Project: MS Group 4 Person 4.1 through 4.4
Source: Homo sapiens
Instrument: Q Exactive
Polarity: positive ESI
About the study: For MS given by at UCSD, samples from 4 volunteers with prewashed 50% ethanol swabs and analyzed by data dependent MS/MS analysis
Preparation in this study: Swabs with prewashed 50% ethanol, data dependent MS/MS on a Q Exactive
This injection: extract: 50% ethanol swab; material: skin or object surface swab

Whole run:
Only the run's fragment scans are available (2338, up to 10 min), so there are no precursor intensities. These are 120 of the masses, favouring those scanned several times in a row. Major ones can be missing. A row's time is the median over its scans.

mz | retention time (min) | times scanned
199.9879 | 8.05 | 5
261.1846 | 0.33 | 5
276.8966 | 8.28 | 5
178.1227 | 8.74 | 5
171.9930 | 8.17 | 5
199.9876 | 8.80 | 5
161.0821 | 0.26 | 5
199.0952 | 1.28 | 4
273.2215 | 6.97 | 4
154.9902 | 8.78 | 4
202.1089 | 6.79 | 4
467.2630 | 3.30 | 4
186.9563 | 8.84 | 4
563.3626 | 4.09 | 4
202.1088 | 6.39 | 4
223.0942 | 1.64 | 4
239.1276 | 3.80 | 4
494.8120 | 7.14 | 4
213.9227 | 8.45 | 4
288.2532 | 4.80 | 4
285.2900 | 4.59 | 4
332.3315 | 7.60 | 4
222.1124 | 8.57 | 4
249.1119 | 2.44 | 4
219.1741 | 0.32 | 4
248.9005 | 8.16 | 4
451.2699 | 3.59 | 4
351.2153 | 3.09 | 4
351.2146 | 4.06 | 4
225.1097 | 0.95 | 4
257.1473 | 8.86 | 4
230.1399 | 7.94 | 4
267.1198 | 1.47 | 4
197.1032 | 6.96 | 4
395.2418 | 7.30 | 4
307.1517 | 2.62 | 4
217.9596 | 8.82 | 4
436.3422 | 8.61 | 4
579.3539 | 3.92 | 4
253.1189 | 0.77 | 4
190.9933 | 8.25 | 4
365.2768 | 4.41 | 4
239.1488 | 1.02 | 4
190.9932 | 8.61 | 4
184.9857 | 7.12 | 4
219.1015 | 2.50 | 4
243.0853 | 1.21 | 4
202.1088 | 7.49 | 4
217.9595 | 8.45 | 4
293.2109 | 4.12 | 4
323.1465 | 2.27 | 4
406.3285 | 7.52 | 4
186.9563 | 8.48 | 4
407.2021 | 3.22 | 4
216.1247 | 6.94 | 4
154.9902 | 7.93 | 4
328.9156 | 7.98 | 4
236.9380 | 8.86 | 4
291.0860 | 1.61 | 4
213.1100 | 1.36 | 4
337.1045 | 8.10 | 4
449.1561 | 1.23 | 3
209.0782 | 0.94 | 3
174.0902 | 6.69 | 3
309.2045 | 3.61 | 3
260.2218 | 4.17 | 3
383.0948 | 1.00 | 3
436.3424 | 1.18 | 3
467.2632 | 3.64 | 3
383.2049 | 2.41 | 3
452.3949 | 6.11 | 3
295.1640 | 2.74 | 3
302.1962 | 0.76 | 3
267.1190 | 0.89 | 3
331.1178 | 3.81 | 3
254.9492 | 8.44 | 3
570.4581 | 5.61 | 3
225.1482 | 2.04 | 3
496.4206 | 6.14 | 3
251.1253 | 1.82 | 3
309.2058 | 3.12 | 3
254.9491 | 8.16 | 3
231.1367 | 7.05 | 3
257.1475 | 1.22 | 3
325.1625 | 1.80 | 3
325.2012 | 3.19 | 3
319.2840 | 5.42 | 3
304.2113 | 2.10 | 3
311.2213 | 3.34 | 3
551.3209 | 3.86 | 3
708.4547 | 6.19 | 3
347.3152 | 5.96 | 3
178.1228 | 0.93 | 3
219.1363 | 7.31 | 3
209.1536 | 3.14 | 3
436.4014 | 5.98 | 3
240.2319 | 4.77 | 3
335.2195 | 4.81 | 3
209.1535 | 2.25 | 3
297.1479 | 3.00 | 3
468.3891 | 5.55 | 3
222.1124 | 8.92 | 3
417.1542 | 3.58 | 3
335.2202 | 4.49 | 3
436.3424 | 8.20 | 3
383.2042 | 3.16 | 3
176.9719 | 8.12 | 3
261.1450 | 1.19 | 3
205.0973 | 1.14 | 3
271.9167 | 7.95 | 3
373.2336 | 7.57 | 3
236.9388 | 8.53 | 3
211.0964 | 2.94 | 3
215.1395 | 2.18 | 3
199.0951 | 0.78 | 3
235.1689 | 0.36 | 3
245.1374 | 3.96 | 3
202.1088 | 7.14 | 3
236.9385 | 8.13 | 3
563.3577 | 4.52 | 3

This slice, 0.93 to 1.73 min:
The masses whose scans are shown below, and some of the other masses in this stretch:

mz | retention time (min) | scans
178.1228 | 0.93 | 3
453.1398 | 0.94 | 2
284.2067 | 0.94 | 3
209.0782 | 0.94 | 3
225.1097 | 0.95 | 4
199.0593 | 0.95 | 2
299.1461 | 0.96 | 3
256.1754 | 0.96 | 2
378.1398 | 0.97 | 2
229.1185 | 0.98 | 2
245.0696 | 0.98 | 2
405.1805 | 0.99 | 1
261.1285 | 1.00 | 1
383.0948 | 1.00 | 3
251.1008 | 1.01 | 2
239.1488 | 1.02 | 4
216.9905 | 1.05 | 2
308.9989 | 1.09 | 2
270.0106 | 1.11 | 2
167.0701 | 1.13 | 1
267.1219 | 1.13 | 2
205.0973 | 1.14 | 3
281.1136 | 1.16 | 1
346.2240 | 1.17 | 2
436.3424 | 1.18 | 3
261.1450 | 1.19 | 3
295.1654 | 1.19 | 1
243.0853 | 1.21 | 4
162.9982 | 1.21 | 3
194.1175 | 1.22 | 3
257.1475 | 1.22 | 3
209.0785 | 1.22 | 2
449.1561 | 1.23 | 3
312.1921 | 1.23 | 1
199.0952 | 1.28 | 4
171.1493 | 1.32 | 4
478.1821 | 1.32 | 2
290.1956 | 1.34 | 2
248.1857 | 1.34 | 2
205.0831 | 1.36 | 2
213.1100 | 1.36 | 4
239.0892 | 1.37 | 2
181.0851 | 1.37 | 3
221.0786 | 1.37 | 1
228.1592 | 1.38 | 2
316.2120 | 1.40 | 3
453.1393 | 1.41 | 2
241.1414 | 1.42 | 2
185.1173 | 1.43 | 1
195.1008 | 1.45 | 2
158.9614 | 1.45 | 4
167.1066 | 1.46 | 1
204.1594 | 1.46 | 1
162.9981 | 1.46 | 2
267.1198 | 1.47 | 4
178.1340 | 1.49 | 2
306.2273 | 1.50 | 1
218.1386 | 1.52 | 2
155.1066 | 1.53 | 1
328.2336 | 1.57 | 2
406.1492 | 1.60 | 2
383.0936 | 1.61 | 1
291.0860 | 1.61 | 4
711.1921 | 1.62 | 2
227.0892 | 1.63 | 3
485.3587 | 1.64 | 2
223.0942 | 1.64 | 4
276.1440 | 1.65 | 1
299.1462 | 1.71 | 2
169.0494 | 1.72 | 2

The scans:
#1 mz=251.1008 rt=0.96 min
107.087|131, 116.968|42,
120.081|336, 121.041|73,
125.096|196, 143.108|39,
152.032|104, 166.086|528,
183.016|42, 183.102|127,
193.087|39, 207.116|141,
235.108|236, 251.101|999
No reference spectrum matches. No formula scored well. Small ions: 125.096 C8H13O+, 120.081 C8H10N+.

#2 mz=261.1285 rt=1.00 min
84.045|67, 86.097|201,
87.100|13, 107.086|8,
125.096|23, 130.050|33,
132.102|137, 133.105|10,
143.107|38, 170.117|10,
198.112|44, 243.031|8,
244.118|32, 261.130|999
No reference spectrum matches. No formula scored well. Small ions: 143.107 C8H15O2+, 132.102 C6H14NO2+, 130.050 C5H8NO3+, 125.096 C8H13O+, 86.097 C5H12N+, 84.045 C4H6NO+.

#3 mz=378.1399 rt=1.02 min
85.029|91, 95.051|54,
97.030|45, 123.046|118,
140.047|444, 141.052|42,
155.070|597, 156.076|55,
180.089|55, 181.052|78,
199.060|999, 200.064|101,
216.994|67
Glucosyringic acid, COc1cc(C(=O)O)cc(OC)c1OC1OC(CO)C(O)C(O)C1O or a close isomer (C15H20O10, [M+NH4]+). Likely class: Tannins.
Candidates for C15H20O10 [M+NH4]+, with the chance of each: 0.40 Glucosyringic acid, COc1cc(C(=O)O)cc(OC)c1OC1OC(CO)C(O)C(O)C1O | 0.12 Benzoic acid + 1O, 2MeO, O-Hex, COc1cc(C(=O)OC2OC(CO)C(O)C(O)C2O)cc(OC)c1O | 0.48 other
Peaks: 85.029 C4H5O2+ | 140.047 C7H8O3+• | 155.070 C8H11O3+ | 199.060 C9H11O5+

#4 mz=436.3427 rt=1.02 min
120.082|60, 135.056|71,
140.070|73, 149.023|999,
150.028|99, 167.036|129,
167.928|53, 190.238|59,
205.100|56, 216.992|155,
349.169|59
Best ion formula, uncertain: C26H46NO4+. Likely class: Benzene and substituted derivatives.
Peaks: 149.023 C8H5O3+

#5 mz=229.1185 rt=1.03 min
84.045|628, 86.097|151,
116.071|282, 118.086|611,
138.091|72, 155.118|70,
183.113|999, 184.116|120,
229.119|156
Pyroglutamylvaline, C10H16N2O4, [M+H]+, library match (level 2). SMILES CC(C)C(NC(=O)C1CCC(=O)N1)C(=O)O. (Carboxylic acids and derivatives).
Peaks: 84.045 C4H6NO+ (piece *C1CCC(=O)N1) | 86.097 C5H12N+ | 116.071 C5H10NO2+ | 118.086 C5H12NO2+ | 138.091 C8H12NO+ (loss of C2H5NO3) | 155.118 C8H15N2O+ (loss of C2H2O3) | 183.113 C9H15N2O2+ (loss of CH2O2) | 229.119 C10H17N2O4+ precursor

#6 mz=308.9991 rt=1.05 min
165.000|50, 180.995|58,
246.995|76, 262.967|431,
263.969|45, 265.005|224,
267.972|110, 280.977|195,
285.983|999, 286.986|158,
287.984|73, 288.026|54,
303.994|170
Reads as iron adduct ion (FeC11H13N2O3S+).

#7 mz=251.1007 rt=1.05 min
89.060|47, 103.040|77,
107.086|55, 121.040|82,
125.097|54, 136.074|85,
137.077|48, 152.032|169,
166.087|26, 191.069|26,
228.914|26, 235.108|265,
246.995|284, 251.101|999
Elutes with scan 5, and the two masses fit one molecule, C10H16N2O4, as [M+H]+ there and [M+Na]+ here. So this ion is probably C10H16N2NaO4+.

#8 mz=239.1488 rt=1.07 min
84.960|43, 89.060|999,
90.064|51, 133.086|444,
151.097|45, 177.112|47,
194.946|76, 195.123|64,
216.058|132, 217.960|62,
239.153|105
Likely pentaethylene glycol, OCCOCCOCCOCCOCCO (C10H22O6, [M+H]+). Likely class: Organooxygen compounds.
Candidates for C10H22O6 [M+H]+, with the chance of each: 0.75 pentaethylene glycol, OCCOCCOCCOCCOCCO | 0.25 other
Peaks: 89.060 C4H9O2+ (piece *CCOCCO) | 133.086 C6H13O3+ (piece *CCOCCOCCO) | 151.097 C6H15O4+ (piece *OCCOCCOCCO) | 177.112 C8H17O4+ (piece *CCOCCOCCOCCO) | 195.123 C8H19O5+ (loss of C2H4O)

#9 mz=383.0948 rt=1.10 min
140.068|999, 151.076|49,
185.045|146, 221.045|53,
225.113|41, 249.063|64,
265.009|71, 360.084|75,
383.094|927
Elutes with scan 3, and the two masses fit one molecule, C15H20O10, as [M+NH4]+ there and [M+Na]+ here. The ion is then C15H20NaO10+.

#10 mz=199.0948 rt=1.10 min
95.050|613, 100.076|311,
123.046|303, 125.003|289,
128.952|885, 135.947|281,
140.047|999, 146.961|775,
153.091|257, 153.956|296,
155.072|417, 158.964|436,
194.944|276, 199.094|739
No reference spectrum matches. No formula scored well.

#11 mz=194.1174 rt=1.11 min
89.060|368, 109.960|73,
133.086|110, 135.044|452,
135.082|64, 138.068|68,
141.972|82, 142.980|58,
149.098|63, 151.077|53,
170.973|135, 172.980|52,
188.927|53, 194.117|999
Composition C11H16NO2+; not identified further.

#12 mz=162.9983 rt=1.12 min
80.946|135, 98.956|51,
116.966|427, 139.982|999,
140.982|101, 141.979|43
Likely inorganic or metal-containing ion.

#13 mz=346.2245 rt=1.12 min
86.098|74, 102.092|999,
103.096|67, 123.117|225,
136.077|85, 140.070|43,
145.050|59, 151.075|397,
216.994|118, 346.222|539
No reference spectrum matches. No formula scored well. Small ions: 123.117 C9H15+, 102.092 C5H12NO+.

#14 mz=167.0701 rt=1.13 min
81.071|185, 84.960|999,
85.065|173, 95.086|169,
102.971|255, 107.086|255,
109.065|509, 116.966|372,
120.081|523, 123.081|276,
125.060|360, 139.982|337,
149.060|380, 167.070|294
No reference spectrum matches. No formula scored well. Mass differences fit H2O to 149.060, C2H2O to 125.060, CO2 to 123.081, C3H2O3 to 81.071. Small ions: 125.060 C7H9O2+, 123.081 C8H11O+, 109.065 C7H9O+, 107.086 C8H11+, 95.086 C7H11+, 85.065 C5H9O+, 81.071 C6H9+.

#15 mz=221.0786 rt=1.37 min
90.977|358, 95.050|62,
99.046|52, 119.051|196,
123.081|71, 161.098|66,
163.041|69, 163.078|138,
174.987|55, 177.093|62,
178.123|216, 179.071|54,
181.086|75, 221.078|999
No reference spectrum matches. No formula scored well.

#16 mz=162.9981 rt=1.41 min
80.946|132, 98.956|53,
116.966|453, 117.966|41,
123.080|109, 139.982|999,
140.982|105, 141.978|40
Likely inorganic or metal-containing ion.

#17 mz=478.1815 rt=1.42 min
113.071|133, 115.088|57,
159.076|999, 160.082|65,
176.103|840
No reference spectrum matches. No formula scored well. Small ions: 159.076 C6H11N2O3+, 113.071 C5H9N2O+.

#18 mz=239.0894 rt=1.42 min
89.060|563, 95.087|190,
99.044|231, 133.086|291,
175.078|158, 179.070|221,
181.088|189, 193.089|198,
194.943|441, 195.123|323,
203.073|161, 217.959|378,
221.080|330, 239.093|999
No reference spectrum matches. No formula scored well. Small ions: 133.086 C6H13O3+, 99.044 C5H7O2+, 89.060 C4H9O2+.

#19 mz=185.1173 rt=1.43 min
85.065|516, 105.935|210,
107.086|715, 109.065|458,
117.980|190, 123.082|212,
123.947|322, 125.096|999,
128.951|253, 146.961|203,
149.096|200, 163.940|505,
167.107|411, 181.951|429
Ion C10H17O3+, likely [M+H]+ of C10H16O3; structure open. A better scan would help confirm this.
Peaks: 85.065 C5H9O+ | 107.086 C8H11+ (loss of C2H6O3) | 109.065 C7H9O+ (loss of C3H8O2) | 125.096 C8H13O+ (loss of C2H4O2) | 149.096 C10H13O+ (loss of 2 H2O) | 167.107 C10H15O2+ (loss of H2O)

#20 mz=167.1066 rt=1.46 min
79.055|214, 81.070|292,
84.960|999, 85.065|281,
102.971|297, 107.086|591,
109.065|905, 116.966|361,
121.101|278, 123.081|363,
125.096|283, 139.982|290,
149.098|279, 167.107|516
Elutes with scan 19, and together they fit one molecule, C10H16O3, as [M+H]+ there and [M+H-H2O]+ here. From this scan alone: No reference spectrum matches. No formula scored well. Mass differences fit C2H2O to 125.096, CH2O2 to 121.101, C2H4O2 to 107.086. Small ions: 125.096 C8H13O+, 123.081 C8H11O+, 121.101 C9H13+, 109.065 C7H9O+, 107.086 C8H11+, 85.065 C5H9O+, 81.070 C6H9+, 79.055 C6H7+.

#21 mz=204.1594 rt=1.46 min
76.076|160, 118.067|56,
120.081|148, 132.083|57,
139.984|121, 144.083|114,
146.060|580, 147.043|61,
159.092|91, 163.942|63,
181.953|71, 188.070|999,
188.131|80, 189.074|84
Best ion formula, uncertain: C10H22NO3+. The call may need more than this one scan. Much of the strong signal is not assigned to this ion.

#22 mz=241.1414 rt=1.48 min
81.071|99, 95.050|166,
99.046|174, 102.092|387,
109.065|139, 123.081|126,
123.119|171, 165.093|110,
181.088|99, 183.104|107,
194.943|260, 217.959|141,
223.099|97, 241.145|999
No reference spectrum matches. No formula scored well. Small ions: 102.092 C5H12NO+.

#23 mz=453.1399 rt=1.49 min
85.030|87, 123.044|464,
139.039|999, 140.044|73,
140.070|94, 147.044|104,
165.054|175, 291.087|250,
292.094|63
[M+H]+ of C21H24O11; a weak lead is Catechin 7-O-glucopyranoside, OCC1OC(Oc2cc(O)c3c(c2)OC(c2ccc(O)c(O)c2)C(O)C3)C(O)C(O)C1O or something close to it. Likely class: Flavonoids.
Peaks: 123.044 C7H7O2+ | 139.039 C7H7O3+ | 147.044 C9H7O2+ | 165.054 C9H9O3+ | 291.087 C15H15O6+

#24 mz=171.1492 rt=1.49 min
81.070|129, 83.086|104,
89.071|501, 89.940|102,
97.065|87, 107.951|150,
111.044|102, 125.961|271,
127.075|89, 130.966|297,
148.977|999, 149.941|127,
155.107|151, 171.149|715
Best ion formula, uncertain: C9H19N2O+. Much of the strong signal is not assigned to this ion.

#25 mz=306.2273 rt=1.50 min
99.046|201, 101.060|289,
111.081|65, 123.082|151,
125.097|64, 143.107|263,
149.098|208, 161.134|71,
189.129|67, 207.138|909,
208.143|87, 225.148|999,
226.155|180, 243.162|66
Best ion formula, uncertain: C15H32NO5+. The call may need more than this one scan.
Peaks: 101.060 C5H9O2+ | 111.081 C7H11O+ | 143.107 C8H15O2+ | 207.138 C13H19O2+ | 225.148 C13H21O3+

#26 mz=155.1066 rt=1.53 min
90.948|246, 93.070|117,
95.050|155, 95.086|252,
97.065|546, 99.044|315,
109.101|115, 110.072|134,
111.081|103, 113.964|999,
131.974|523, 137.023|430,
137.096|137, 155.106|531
Ion C9H15O2+, likely [M+H]+ of C9H14O2; structure open.

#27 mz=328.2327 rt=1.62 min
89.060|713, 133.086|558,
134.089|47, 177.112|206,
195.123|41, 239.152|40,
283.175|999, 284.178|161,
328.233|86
[M+NH4]+ of C14H30O7; best candidate, uncertain: CCOCCOCCOCCOCCOCCOCCO. Likely class: Organooxygen compounds.
Candidates for C14H30O7 [M+NH4]+, with the chance of each: 0.62 CCOCCOCCOCCOCCOCCOCCO | 0.38 other
Peaks: 89.060 C4H9O2+ | 133.086 C6H13O3+ | 177.112 C8H17O4+ | 195.123 C8H19O5+ | 283.175 C12H27O7+ (loss of C2H7N) | 328.233 C14H34NO7+ precursor

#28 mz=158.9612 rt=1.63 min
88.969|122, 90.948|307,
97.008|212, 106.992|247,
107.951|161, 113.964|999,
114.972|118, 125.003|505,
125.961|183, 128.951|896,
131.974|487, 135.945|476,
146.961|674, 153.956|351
Likely inorganic or metal-containing ion.

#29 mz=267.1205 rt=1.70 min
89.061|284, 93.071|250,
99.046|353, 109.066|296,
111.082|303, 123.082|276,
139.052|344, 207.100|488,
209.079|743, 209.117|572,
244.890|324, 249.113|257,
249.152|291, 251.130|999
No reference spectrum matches. No formula scored well. Mass differences fit C2H4O2 to 207.100.

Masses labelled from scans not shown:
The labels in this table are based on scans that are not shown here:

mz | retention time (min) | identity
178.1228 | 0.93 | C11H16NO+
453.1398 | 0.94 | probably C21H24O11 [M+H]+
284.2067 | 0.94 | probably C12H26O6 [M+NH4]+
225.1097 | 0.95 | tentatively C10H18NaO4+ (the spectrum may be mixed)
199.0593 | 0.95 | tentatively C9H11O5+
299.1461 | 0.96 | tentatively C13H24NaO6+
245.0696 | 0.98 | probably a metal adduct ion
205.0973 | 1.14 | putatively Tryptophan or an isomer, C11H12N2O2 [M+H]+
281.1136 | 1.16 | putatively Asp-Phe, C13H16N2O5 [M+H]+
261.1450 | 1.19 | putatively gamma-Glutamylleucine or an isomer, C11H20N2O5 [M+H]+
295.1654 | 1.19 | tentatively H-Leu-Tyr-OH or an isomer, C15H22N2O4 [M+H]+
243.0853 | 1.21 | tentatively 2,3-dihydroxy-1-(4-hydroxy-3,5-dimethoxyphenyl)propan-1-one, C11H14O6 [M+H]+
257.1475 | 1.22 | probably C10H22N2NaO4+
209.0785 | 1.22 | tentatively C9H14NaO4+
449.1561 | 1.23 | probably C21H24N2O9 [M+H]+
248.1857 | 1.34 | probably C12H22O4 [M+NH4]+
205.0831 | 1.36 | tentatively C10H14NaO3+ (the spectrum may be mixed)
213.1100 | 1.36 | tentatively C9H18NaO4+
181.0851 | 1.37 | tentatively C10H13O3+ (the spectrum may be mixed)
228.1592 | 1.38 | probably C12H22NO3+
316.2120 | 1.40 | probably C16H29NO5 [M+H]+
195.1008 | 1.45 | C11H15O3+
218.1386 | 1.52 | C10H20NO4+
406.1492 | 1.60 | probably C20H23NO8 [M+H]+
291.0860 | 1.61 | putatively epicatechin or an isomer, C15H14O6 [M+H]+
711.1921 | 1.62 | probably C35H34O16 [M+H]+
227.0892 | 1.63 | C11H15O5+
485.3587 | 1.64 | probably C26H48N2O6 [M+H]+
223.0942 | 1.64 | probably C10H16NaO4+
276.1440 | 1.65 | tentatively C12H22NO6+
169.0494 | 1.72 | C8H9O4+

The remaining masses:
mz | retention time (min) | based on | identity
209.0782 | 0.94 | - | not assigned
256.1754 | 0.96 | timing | probably [M+NH4]+ of the molecule that gives 239.1488 (likely pentaethylene glycol), usually a lab contaminant
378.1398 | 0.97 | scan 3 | Glucosyringic acid or an isomer, C15H20O10 [M+NH4]+
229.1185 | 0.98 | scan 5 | putatively Pyroglutamylvaline, C10H16N2O4 [M+H]+
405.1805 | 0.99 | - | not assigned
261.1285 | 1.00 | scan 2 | not assigned
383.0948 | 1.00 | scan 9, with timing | probably [M+Na]+ of the molecule that gives 378.1398 (Glucosyringic acid or an isomer)
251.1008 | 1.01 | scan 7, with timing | probably [M+Na]+ of the molecule that gives 229.1185 (putatively Pyroglutamylvaline)
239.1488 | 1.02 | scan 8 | likely pentaethylene glycol, C10H22O6 [M+H]+, usually a lab contaminant
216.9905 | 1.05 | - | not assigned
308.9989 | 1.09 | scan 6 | probably an iron adduct ion
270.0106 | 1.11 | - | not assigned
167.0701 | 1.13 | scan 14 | not assigned
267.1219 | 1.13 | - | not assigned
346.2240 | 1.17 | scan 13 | not assigned
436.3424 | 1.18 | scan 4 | tentatively C26H46NO4+
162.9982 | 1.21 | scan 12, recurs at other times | probably an inorganic or metal-containing ion (perhaps background, or a peak's tail)
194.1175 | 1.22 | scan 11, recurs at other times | probably C11H16NO2+ (perhaps background, or a peak's tail)
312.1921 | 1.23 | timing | probably [M+NH4]+ of the molecule that gives 295.1654 (tentatively H-Leu-Tyr-OH or an isomer)
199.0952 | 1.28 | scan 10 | not assigned
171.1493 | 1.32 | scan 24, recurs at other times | tentatively C9H19N2O+ (the spectrum may be mixed) (perhaps background, or a peak's tail)
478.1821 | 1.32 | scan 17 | not assigned
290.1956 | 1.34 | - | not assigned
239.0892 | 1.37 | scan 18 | not assigned
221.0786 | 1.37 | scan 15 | not assigned
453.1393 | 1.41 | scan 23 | tentatively Catechin 7-O-glucopyranoside or an isomer, C21H24O11 [M+H]+
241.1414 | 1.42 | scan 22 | not assigned
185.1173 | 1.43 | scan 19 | probably C10H16O3 [M+H]+
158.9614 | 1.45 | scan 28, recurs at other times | probably an inorganic or metal-containing ion (perhaps background, or a peak's tail)
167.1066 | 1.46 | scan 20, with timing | probably [M+H-H2O]+ of the molecule that gives 185.1173 (C10H16O3)
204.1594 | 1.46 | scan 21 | tentatively C10H22NO3+ (the spectrum may be mixed)
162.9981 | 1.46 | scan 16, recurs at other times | probably an inorganic or metal-containing ion (perhaps background, or a peak's tail)
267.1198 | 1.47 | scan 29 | not assigned
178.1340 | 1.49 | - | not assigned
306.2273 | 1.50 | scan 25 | tentatively C15H32NO5+
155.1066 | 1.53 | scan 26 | probably C9H14O2 [M+H]+
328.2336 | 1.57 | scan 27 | tentatively CCOCCOCCOCCOCCOCCOCCO, C14H30O7 [M+NH4]+, usually a lab contaminant
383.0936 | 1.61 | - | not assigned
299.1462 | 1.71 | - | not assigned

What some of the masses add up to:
- At 0.97 min, 2 masses probably come from one molecule, Glucosyringic acid or an isomer (C15H20O10): 378.1398 [M+NH4]+ and 383.0948 [M+Na]+.
- At 0.98 min, 2 masses probably come from one molecule, putatively Pyroglutamylvaline (C10H16N2O4): 229.1185 [M+H]+ and 251.1008 [M+Na]+.
- At 1.02 min, 2 masses probably come from one molecule, likely pentaethylene glycol (C10H22O6), usually a lab contaminant: 239.1488 [M+H]+ and 256.1754 [M+NH4]+.
- At 1.19 min, 2 masses probably come from one molecule, tentatively H-Leu-Tyr-OH or an isomer (C15H22N2O4): 295.1654 [M+H]+ and 312.1921 [M+NH4]+.
- At 1.43 min, 2 masses probably come from one molecule, C10H16O3: 185.1173 [M+H]+ and 167.1066 [M+H-H2O]+.